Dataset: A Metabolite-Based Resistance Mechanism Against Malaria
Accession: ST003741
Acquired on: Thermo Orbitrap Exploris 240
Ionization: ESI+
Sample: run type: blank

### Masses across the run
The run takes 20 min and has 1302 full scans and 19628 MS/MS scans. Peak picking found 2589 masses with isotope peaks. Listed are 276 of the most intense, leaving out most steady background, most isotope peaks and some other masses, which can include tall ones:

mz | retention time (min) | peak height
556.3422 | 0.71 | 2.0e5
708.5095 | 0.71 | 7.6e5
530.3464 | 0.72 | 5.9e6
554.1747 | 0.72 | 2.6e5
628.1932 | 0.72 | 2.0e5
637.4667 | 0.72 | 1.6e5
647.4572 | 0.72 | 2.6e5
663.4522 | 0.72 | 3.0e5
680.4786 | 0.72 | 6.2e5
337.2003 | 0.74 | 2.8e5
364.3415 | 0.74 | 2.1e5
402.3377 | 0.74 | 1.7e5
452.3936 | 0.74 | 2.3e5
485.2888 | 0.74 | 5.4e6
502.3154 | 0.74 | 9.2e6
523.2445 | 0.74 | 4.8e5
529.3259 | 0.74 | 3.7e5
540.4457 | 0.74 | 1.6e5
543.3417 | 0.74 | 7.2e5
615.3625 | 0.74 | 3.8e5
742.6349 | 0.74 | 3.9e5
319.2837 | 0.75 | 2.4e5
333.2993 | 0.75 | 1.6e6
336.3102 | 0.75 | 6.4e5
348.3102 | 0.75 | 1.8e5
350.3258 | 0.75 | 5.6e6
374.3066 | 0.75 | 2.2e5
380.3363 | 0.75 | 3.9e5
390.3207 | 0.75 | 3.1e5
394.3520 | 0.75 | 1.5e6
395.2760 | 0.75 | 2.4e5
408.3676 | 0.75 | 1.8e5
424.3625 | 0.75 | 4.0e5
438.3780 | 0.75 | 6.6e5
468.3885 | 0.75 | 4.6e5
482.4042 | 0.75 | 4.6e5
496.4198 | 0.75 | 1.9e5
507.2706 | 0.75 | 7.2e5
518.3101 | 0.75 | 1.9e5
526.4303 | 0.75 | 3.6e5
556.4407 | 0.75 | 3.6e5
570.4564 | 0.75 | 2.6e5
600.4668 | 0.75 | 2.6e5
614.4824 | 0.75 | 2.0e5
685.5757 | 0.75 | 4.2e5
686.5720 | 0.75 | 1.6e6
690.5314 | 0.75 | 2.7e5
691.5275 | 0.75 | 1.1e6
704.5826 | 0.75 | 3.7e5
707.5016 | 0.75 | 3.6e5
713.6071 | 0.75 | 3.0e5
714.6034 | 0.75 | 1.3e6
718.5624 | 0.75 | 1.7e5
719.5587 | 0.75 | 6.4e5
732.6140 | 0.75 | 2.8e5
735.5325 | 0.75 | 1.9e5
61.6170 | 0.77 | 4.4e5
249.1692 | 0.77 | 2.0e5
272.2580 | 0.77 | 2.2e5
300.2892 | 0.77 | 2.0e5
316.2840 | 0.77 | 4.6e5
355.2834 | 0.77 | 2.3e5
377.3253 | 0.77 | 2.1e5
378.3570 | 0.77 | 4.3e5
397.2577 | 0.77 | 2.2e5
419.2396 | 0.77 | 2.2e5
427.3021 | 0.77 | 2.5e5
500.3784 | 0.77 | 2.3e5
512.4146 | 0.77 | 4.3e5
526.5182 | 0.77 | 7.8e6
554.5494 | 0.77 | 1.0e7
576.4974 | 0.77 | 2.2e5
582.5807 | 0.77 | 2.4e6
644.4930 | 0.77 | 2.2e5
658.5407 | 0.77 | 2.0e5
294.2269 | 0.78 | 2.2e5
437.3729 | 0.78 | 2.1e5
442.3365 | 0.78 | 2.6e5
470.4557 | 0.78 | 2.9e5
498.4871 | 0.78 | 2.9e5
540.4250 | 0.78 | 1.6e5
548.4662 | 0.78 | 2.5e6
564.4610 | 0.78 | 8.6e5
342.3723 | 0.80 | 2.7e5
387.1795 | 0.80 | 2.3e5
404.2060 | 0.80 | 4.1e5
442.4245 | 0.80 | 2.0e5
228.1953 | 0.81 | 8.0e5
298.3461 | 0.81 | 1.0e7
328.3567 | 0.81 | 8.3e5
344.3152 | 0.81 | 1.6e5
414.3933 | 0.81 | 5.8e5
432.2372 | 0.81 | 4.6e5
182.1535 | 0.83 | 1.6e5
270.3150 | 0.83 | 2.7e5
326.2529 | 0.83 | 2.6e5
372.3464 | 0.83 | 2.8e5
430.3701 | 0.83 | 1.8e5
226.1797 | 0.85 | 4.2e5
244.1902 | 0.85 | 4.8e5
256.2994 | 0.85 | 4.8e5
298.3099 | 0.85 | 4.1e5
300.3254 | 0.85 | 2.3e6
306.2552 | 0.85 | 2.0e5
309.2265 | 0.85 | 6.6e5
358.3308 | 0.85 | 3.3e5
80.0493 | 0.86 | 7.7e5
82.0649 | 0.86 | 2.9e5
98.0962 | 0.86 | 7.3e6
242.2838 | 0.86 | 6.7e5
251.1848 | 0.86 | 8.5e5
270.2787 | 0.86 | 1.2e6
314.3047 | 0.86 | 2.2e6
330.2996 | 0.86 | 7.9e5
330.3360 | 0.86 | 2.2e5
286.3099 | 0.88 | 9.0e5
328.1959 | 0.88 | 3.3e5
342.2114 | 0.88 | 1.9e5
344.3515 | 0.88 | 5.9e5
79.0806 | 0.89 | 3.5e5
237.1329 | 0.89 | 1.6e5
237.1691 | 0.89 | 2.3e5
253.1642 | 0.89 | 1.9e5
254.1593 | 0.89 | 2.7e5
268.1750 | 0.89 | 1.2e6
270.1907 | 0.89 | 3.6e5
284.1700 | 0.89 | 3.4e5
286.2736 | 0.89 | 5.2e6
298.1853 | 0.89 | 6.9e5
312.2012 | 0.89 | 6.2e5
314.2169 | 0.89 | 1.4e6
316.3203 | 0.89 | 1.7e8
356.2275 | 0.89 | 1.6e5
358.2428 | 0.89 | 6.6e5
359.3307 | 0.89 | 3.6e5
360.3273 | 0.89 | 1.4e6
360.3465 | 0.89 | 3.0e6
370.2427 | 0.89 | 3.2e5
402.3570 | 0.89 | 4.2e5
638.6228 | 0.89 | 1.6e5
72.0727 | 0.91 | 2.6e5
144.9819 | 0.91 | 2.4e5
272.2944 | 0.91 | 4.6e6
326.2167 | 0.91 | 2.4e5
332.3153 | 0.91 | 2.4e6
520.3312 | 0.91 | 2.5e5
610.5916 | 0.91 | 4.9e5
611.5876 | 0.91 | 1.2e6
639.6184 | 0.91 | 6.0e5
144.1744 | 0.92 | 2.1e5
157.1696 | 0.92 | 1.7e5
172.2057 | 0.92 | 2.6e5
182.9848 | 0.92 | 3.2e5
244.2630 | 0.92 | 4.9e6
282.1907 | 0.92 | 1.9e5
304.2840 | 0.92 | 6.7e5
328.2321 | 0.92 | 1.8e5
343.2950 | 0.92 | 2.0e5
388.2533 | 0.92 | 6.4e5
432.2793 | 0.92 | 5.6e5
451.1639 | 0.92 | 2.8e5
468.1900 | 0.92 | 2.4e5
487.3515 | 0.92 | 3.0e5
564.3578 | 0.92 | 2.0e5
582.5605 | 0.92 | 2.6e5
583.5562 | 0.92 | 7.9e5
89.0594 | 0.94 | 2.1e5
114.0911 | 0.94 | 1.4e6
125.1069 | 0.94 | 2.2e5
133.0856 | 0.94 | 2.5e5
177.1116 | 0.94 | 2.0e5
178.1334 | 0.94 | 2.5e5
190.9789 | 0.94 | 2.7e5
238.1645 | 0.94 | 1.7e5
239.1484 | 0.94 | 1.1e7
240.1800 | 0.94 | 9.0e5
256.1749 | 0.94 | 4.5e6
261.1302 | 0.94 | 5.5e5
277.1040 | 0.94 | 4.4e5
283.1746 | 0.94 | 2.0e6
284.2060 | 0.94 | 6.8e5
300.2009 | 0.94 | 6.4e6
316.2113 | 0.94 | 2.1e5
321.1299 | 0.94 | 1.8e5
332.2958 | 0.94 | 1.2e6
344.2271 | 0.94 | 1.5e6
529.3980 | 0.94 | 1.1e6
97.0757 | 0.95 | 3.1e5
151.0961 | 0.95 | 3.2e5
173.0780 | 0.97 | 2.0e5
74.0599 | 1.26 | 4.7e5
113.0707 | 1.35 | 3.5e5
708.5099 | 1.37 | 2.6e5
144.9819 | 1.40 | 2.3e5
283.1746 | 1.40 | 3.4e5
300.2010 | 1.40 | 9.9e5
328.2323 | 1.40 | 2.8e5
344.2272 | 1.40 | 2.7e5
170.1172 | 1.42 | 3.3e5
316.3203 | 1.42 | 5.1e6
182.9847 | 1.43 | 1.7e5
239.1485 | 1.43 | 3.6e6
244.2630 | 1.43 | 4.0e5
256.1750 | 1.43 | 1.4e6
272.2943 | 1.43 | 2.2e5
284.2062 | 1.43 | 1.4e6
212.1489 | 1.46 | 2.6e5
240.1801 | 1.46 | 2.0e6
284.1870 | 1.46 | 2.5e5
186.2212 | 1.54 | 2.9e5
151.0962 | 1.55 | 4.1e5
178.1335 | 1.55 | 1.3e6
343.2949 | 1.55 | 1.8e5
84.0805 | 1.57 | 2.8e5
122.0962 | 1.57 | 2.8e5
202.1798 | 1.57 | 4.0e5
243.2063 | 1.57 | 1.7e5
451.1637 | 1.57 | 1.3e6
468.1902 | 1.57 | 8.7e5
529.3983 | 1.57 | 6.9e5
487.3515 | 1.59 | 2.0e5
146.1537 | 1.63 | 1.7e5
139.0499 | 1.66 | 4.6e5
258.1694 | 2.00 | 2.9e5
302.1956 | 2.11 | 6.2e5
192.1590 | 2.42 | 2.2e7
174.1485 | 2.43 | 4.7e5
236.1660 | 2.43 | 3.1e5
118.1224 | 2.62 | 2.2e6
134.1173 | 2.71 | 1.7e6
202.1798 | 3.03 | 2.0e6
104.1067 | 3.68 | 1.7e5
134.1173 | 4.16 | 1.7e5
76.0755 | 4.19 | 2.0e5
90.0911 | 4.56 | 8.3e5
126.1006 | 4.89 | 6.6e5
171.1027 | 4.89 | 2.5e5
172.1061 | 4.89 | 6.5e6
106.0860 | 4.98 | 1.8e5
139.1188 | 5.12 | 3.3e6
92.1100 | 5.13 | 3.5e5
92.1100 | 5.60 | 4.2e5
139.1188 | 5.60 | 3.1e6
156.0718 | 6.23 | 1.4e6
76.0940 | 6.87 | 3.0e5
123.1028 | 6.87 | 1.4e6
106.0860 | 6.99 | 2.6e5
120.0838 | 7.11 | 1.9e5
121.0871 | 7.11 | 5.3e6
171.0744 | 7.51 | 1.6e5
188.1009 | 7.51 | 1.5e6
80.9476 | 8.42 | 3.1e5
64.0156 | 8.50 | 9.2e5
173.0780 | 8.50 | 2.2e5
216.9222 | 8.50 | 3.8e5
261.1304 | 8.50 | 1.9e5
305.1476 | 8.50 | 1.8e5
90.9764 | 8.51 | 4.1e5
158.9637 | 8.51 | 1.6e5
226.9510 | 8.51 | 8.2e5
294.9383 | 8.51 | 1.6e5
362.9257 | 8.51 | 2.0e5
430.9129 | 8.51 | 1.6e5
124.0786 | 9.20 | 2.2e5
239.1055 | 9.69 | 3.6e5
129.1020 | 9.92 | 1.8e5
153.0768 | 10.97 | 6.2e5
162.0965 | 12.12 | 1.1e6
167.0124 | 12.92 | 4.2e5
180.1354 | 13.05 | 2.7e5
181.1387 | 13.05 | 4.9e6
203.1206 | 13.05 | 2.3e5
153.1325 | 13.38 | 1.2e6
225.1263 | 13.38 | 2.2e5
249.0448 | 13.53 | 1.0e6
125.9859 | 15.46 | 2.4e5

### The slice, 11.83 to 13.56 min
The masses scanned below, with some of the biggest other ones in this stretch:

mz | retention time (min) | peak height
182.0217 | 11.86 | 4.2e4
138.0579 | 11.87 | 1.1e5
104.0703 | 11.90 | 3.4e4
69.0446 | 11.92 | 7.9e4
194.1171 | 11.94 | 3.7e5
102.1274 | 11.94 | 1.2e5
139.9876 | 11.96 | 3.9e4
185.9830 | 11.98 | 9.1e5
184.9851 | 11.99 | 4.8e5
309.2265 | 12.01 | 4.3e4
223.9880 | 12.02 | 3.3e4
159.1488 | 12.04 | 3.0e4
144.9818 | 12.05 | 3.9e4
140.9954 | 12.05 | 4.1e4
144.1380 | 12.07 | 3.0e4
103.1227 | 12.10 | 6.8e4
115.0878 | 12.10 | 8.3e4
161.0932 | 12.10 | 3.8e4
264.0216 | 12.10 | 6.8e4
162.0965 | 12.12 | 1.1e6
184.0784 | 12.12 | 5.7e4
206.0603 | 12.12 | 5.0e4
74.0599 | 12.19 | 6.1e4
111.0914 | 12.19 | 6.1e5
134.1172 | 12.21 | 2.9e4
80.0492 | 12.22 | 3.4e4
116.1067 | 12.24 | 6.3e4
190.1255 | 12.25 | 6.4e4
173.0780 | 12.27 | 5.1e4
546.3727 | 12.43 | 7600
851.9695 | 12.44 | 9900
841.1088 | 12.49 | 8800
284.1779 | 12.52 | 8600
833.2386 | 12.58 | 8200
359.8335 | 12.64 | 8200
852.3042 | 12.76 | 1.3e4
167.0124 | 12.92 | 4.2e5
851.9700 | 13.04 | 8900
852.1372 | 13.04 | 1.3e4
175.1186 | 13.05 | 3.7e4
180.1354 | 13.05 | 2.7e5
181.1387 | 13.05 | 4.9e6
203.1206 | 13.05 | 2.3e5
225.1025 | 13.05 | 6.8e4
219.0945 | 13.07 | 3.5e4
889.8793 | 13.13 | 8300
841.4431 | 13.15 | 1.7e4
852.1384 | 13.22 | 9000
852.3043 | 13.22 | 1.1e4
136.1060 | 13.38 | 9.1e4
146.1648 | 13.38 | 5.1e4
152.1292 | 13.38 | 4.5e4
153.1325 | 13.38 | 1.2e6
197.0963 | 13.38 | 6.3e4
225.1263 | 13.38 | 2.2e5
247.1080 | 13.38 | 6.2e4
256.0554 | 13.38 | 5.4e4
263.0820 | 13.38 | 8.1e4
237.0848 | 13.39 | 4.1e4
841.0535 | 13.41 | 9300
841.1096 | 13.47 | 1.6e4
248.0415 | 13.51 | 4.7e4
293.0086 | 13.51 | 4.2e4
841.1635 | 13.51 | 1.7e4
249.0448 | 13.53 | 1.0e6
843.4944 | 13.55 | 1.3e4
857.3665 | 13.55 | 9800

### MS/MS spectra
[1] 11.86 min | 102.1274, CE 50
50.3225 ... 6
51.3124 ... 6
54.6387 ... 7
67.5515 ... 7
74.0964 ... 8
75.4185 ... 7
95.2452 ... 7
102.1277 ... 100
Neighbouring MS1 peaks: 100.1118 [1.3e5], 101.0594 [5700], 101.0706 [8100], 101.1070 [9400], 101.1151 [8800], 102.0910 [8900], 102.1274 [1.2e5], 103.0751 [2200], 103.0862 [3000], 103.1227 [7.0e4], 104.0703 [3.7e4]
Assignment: Ion formula C6H16N+; adduct and structure open. This scan alone may not settle the call.

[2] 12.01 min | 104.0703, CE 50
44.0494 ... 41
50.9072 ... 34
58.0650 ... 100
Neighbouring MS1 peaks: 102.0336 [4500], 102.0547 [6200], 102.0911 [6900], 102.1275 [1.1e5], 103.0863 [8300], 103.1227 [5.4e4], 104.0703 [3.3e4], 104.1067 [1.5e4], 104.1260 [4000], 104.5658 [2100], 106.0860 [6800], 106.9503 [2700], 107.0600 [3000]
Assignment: C4H10NO2+; most likely C4H9NO2 as [M+H]+. No structure assigned.
Peak assignments: 58.0650 C3H8N+ (CH2O2 lost); 44.0494 C2H6N+ (C2H4O2 lost)
Possible structures for C4H9NO2 [M+H]+ (probability): 26% Dimethylglycine, CN(C)CC(=O)O; 5% N-Ethylglycine, CCNCC(=O)O; 3% Methyl L-alaninate, COC(=O)C(C)N; 66% other

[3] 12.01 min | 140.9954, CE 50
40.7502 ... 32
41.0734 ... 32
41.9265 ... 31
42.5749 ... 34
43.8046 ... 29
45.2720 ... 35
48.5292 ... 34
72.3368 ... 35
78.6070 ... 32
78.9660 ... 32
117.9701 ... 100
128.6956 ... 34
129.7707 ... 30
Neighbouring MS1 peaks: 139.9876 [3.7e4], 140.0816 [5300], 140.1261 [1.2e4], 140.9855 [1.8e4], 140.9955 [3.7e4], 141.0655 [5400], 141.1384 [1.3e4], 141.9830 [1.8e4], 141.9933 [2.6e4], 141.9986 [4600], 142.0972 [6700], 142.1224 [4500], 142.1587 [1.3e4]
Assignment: Likely inorganic or metal-containing ion. This scan alone may not settle the call. The spectrum may be mixed.

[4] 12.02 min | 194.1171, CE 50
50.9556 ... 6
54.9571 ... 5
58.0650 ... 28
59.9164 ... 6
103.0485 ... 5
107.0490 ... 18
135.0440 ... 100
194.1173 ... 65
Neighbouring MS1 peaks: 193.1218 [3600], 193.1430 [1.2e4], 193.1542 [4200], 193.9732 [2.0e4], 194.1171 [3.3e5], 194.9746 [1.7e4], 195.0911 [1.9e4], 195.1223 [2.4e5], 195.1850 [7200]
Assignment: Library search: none. No formula scored well. Losses from the precursor: C3H9N to 135.0440.

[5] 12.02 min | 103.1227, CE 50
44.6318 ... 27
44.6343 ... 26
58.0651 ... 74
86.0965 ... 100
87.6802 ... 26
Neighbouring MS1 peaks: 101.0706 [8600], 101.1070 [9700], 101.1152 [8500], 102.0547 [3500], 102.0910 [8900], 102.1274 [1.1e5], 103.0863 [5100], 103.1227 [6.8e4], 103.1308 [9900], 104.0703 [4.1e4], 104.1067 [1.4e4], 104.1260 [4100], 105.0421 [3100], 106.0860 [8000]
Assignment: C5H15N2+; most likely C5H14N2 as [M+H]+. No structure assigned. Likely class: Organonitrogen compounds.
Peak assignments: 86.0965 C5H12N+ (NH3 lost); 58.0651 C3H8N+ (C2H7N lost)
Possible structures for C5H14N2 [M+H]+ (probability): 33% Dimethylaminopropylamine, CN(C)CCCN; 4% N'-ethylpropane-1,3-diamine, CCNCCCN; 63% other

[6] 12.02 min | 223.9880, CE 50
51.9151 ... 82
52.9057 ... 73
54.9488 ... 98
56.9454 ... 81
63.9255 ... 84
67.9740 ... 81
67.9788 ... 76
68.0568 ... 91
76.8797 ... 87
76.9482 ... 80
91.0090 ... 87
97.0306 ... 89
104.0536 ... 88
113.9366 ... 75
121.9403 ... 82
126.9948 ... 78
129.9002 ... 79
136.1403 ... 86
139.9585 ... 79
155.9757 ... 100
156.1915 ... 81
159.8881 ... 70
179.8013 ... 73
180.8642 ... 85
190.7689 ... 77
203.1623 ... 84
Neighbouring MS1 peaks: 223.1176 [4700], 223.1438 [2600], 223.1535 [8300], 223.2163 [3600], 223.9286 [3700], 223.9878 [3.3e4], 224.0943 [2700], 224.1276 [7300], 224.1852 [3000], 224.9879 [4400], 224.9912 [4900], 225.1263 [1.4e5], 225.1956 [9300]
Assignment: Likely inorganic or metal-containing ion.

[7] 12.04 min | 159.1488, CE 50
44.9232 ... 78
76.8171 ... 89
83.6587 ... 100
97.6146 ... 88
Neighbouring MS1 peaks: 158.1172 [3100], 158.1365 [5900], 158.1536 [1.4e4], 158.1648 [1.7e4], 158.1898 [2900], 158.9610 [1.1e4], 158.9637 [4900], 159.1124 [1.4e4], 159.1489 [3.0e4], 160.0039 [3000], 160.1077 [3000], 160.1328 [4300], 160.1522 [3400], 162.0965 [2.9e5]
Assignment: Ion formula C8H19N2O+; adduct and structure open. This scan alone may not settle the call. Some main peaks are unassigned, so the spectrum may be mixed. The spectrum may be mixed.

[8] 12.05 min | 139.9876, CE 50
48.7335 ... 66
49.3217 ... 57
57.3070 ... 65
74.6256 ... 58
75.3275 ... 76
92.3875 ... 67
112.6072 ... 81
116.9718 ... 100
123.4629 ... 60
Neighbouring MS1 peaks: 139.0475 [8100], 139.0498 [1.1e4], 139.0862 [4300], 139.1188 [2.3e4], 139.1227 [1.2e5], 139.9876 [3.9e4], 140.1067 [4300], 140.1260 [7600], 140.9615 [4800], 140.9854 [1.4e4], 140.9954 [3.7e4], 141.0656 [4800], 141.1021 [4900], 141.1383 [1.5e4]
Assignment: Likely inorganic or metal-containing ion. This scan alone may not settle the call.

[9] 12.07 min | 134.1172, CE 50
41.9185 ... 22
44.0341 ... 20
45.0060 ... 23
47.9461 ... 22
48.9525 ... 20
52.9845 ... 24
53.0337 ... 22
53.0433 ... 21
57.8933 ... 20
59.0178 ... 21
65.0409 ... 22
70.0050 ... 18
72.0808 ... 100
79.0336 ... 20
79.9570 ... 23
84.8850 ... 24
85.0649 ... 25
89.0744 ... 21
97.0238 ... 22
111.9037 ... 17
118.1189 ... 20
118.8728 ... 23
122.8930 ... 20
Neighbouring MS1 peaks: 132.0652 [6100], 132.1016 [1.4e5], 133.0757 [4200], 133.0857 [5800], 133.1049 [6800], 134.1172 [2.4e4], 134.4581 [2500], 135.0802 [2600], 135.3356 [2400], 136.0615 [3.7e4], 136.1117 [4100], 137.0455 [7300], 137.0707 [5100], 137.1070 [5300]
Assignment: Ion formula probably C6H16NO2+. Some main peaks are unassigned, so the spectrum may be mixed.

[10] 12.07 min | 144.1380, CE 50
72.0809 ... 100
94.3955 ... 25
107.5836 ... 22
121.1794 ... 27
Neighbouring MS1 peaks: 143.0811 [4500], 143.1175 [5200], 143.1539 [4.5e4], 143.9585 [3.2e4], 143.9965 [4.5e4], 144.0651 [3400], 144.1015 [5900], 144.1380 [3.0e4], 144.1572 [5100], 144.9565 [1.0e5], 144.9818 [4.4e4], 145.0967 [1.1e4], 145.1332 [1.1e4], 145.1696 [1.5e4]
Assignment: C8H18NO+; most likely C8H17NO as [M+H]+. No structure assigned. This scan alone may not settle the call. The spectrum may be mixed.
Peak assignments: 72.0809 C4H10N+ (C4H8O lost)

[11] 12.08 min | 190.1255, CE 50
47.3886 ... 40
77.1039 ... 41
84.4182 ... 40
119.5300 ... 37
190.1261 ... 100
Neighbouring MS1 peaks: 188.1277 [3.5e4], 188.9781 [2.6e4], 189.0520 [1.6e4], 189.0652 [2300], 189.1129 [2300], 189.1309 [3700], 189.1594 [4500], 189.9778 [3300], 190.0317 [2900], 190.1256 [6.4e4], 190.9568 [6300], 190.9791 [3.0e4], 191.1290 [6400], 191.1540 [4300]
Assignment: Ion formula C9H20NOS+; adduct and structure open. This scan alone may not settle the call. Some main peaks are unassigned, so the spectrum may be mixed.

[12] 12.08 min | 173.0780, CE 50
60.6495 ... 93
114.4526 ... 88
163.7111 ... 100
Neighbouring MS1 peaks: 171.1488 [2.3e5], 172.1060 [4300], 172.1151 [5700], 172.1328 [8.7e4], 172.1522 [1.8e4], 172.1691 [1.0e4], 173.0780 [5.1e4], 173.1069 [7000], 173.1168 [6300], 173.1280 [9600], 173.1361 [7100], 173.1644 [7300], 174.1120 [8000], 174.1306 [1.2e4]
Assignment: Ion formula C6H14NaO4+; adduct and structure open. This ion alone may not settle the call. Some main peaks are unassigned, so the spectrum may be mixed.

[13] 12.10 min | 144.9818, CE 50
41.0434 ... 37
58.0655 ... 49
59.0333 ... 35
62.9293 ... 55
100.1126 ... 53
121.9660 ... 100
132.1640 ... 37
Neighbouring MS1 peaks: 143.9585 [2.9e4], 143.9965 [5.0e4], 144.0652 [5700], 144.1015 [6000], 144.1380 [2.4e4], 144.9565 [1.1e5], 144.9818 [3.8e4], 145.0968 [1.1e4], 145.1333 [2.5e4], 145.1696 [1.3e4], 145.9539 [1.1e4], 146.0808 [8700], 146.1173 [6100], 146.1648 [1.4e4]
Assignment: Likely inorganic or metal-containing ion. This scan alone may not settle the call. The spectrum may be mixed.

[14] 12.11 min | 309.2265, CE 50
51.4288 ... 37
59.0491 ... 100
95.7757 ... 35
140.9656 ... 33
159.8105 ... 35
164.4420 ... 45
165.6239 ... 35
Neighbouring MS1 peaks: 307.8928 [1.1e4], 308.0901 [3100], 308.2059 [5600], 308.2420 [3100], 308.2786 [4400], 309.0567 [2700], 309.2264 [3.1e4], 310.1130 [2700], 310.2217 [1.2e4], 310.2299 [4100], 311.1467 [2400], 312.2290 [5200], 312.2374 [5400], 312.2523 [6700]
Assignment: Ion formula C15H33O6+; adduct and structure open. Some main peaks are unassigned, so the spectrum may be mixed.

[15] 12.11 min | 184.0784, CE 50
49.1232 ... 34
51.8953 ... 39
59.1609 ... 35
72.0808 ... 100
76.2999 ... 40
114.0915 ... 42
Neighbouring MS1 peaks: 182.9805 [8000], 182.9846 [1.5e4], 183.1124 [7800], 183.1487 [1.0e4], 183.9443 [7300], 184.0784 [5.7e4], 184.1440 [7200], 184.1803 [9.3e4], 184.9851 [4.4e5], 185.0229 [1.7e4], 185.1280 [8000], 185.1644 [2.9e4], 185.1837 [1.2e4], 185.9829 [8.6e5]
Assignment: Ion formula probably C9H14NOS+. This scan alone may not settle the call. Some main peaks are unassigned, so the spectrum may be mixed. The spectrum may be mixed.

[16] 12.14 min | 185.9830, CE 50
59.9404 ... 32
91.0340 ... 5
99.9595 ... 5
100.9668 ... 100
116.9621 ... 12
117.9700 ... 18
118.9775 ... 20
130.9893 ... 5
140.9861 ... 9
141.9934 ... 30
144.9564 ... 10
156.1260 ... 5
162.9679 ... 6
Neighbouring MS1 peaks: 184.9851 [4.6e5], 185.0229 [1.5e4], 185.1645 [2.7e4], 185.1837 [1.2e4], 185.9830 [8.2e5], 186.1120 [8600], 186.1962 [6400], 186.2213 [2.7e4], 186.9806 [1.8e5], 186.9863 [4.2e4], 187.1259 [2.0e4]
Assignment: Likely inorganic or metal-containing ion.

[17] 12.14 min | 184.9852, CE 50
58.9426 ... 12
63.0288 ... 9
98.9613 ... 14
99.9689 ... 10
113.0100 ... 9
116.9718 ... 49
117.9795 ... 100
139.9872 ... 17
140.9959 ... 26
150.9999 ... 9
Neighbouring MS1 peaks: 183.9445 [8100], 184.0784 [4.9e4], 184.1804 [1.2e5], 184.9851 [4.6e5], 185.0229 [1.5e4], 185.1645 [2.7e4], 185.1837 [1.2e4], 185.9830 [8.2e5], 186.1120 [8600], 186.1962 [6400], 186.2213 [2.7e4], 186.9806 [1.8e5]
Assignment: Likely inorganic or metal-containing ion.

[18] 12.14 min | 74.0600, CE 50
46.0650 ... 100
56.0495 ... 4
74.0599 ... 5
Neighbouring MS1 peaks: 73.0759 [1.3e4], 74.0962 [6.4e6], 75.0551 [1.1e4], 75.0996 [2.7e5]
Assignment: Tentatively Dimethylformamide, CN(C)C=O (C3H7NO, [M+H]+). The spectrum may be mixed.
Peak assignments: 74.0599 C3H8NO+ (precursor); 56.0495 C3H6N+ (H2O lost); 46.0650 C2H8N+ (CO lost)
Possible structures for C3H7NO [M+H]+ (probability): 53% Dimethylformamide, CN(C)C=O; 13% N-Methylacetamide, CNC(C)=O; 4% Aminoacetone, CC(=O)CN; 3% Propanamide, CCC(N)=O; 27% other

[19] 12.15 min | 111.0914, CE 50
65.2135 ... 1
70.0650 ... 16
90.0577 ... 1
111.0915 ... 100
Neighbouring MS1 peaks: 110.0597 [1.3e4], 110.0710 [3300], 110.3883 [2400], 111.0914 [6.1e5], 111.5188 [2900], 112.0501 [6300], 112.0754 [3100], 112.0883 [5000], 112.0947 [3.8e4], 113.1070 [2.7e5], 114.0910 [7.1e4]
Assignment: Ion formula C6H11N2+; adduct and structure open. This scan alone may not settle the call.
Peak assignments: 111.0915 C6H11N2+ (precursor); 70.0650 C4H8N+ (C2H3N lost)

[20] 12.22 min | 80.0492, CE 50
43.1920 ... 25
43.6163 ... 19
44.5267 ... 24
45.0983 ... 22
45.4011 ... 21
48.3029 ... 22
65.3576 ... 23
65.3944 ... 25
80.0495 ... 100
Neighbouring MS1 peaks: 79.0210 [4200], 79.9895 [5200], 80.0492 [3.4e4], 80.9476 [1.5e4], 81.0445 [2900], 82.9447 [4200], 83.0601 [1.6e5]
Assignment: Ion formula probably C5H6N+. May be an in-source fragment. Some main peaks are unassigned, so the spectrum may be mixed.

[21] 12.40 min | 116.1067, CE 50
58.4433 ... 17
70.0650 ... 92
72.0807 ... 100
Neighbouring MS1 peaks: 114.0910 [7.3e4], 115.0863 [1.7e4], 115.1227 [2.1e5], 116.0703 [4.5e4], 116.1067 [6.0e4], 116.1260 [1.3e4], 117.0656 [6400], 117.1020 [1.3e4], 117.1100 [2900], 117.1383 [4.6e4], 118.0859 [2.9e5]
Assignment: Ion formula C6H14NO+; adduct and structure open.
Peak assignments: 72.0807 C4H10N+ (C2H4O lost); 70.0650 C4H8N+ (C2H6O lost)

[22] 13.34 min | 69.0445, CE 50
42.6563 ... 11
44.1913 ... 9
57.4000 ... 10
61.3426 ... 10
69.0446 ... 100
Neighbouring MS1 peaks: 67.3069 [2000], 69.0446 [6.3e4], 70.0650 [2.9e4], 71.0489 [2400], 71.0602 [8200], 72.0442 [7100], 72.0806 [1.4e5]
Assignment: Ion formula C3H5N2+; adduct and structure open. May be an in-source fragment.

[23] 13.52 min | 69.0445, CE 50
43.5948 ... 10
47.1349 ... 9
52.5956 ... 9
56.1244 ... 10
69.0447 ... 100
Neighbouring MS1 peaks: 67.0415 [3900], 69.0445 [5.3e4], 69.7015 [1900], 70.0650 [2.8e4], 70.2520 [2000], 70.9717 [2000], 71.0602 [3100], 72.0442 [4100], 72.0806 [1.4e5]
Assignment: Ion formula C3H5N2+; adduct and structure open. May be an in-source fragment.

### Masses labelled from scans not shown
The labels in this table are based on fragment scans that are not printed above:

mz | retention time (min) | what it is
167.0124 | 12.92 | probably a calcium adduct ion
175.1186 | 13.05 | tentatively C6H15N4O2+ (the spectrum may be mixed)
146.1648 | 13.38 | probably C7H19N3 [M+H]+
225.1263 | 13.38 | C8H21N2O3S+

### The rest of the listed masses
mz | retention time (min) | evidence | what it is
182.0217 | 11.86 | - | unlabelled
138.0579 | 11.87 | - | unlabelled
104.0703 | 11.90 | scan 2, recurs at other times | probably C4H9NO2 [M+H]+ (perhaps background, or a peak's tail)
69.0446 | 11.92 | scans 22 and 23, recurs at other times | probably C3H5N2+ (perhaps background, or a peak's tail)
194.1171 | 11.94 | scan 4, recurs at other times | unlabelled (perhaps background, or a peak's tail)
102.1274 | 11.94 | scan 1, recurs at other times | probably C6H16N+ (perhaps background, or a peak's tail)
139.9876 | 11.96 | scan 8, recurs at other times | probably an inorganic or metal-containing ion (perhaps background, or a peak's tail)
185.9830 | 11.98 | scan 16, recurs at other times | probably an inorganic or metal-containing ion (perhaps background, or a peak's tail)
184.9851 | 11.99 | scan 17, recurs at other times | probably an inorganic or metal-containing ion (perhaps background, or a peak's tail)
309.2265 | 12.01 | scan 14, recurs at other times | probably C15H33O6+ (the spectrum may be mixed) (perhaps background, or a peak's tail)
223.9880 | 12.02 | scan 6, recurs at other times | probably an inorganic or metal-containing ion (perhaps background, or a peak's tail)
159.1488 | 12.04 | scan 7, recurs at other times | probably C8H19N2O+ (the spectrum may be mixed) (perhaps background, or a peak's tail)
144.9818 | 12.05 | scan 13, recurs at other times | probably an inorganic or metal-containing ion (perhaps background, or a peak's tail)
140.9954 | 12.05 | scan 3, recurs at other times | probably an inorganic or metal-containing ion (perhaps background, or a peak's tail)
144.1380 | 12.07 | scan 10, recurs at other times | probably C8H17NO [M+H]+ (the spectrum may be mixed) (perhaps background, or a peak's tail)
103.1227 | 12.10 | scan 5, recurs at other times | probably C5H14N2 [M+H]+ (perhaps background, or a peak's tail)
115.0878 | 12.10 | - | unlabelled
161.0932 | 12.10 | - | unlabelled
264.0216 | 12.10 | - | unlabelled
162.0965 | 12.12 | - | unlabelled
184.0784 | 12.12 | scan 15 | tentatively C9H14NOS+ (the spectrum may be mixed)
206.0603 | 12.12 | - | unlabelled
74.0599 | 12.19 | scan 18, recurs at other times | tentatively Dimethylformamide, C3H7NO [M+H]+ (the spectrum may be mixed), usually a lab contaminant (perhaps background, or a peak's tail)
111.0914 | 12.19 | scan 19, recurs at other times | probably C6H11N2+ (perhaps background, or a peak's tail)
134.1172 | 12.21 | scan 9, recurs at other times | tentatively C6H16NO2+ (the spectrum may be mixed) (perhaps background, or a peak's tail)
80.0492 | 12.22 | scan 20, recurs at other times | tentatively C5H6N+ (the spectrum may be mixed) (perhaps background, or a peak's tail)
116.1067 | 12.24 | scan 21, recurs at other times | C6H14NO+ (perhaps background, or a peak's tail)
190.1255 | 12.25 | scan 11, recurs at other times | probably C9H20NOS+ (the spectrum may be mixed) (perhaps background, or a peak's tail)
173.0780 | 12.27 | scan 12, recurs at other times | probably C6H14NaO4+ (the spectrum may be mixed) (perhaps background, or a peak's tail)
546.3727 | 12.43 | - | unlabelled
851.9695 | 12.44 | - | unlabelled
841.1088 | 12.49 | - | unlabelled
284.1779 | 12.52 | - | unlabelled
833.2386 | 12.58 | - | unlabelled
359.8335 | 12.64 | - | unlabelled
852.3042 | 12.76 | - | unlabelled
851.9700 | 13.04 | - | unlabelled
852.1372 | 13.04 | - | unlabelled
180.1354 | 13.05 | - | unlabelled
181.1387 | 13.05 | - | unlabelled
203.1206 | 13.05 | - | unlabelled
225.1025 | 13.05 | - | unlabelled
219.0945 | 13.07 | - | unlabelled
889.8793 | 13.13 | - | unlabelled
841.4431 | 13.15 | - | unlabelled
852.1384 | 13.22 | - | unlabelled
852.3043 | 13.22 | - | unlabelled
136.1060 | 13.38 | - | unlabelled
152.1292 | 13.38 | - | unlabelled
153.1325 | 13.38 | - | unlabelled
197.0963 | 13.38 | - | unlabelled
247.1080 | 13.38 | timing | probably [M+Na]+ of the molecule that gives 225.1263 (C8H20N2O3S)
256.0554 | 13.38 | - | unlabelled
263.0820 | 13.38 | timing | probably [M+K]+ of the molecule that gives 225.1263 (C8H20N2O3S)
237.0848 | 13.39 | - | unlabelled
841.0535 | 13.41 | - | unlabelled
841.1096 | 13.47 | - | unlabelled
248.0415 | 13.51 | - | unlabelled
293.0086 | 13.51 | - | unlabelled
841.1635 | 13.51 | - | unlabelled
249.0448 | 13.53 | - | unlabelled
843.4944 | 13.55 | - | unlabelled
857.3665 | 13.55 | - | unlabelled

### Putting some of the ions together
- At 13.38 min, 3 masses probably come from one molecule, C8H20N2O3S: 225.1263 [M+H]+, 247.1080 [M+Na]+ and 263.0820 [M+K]+.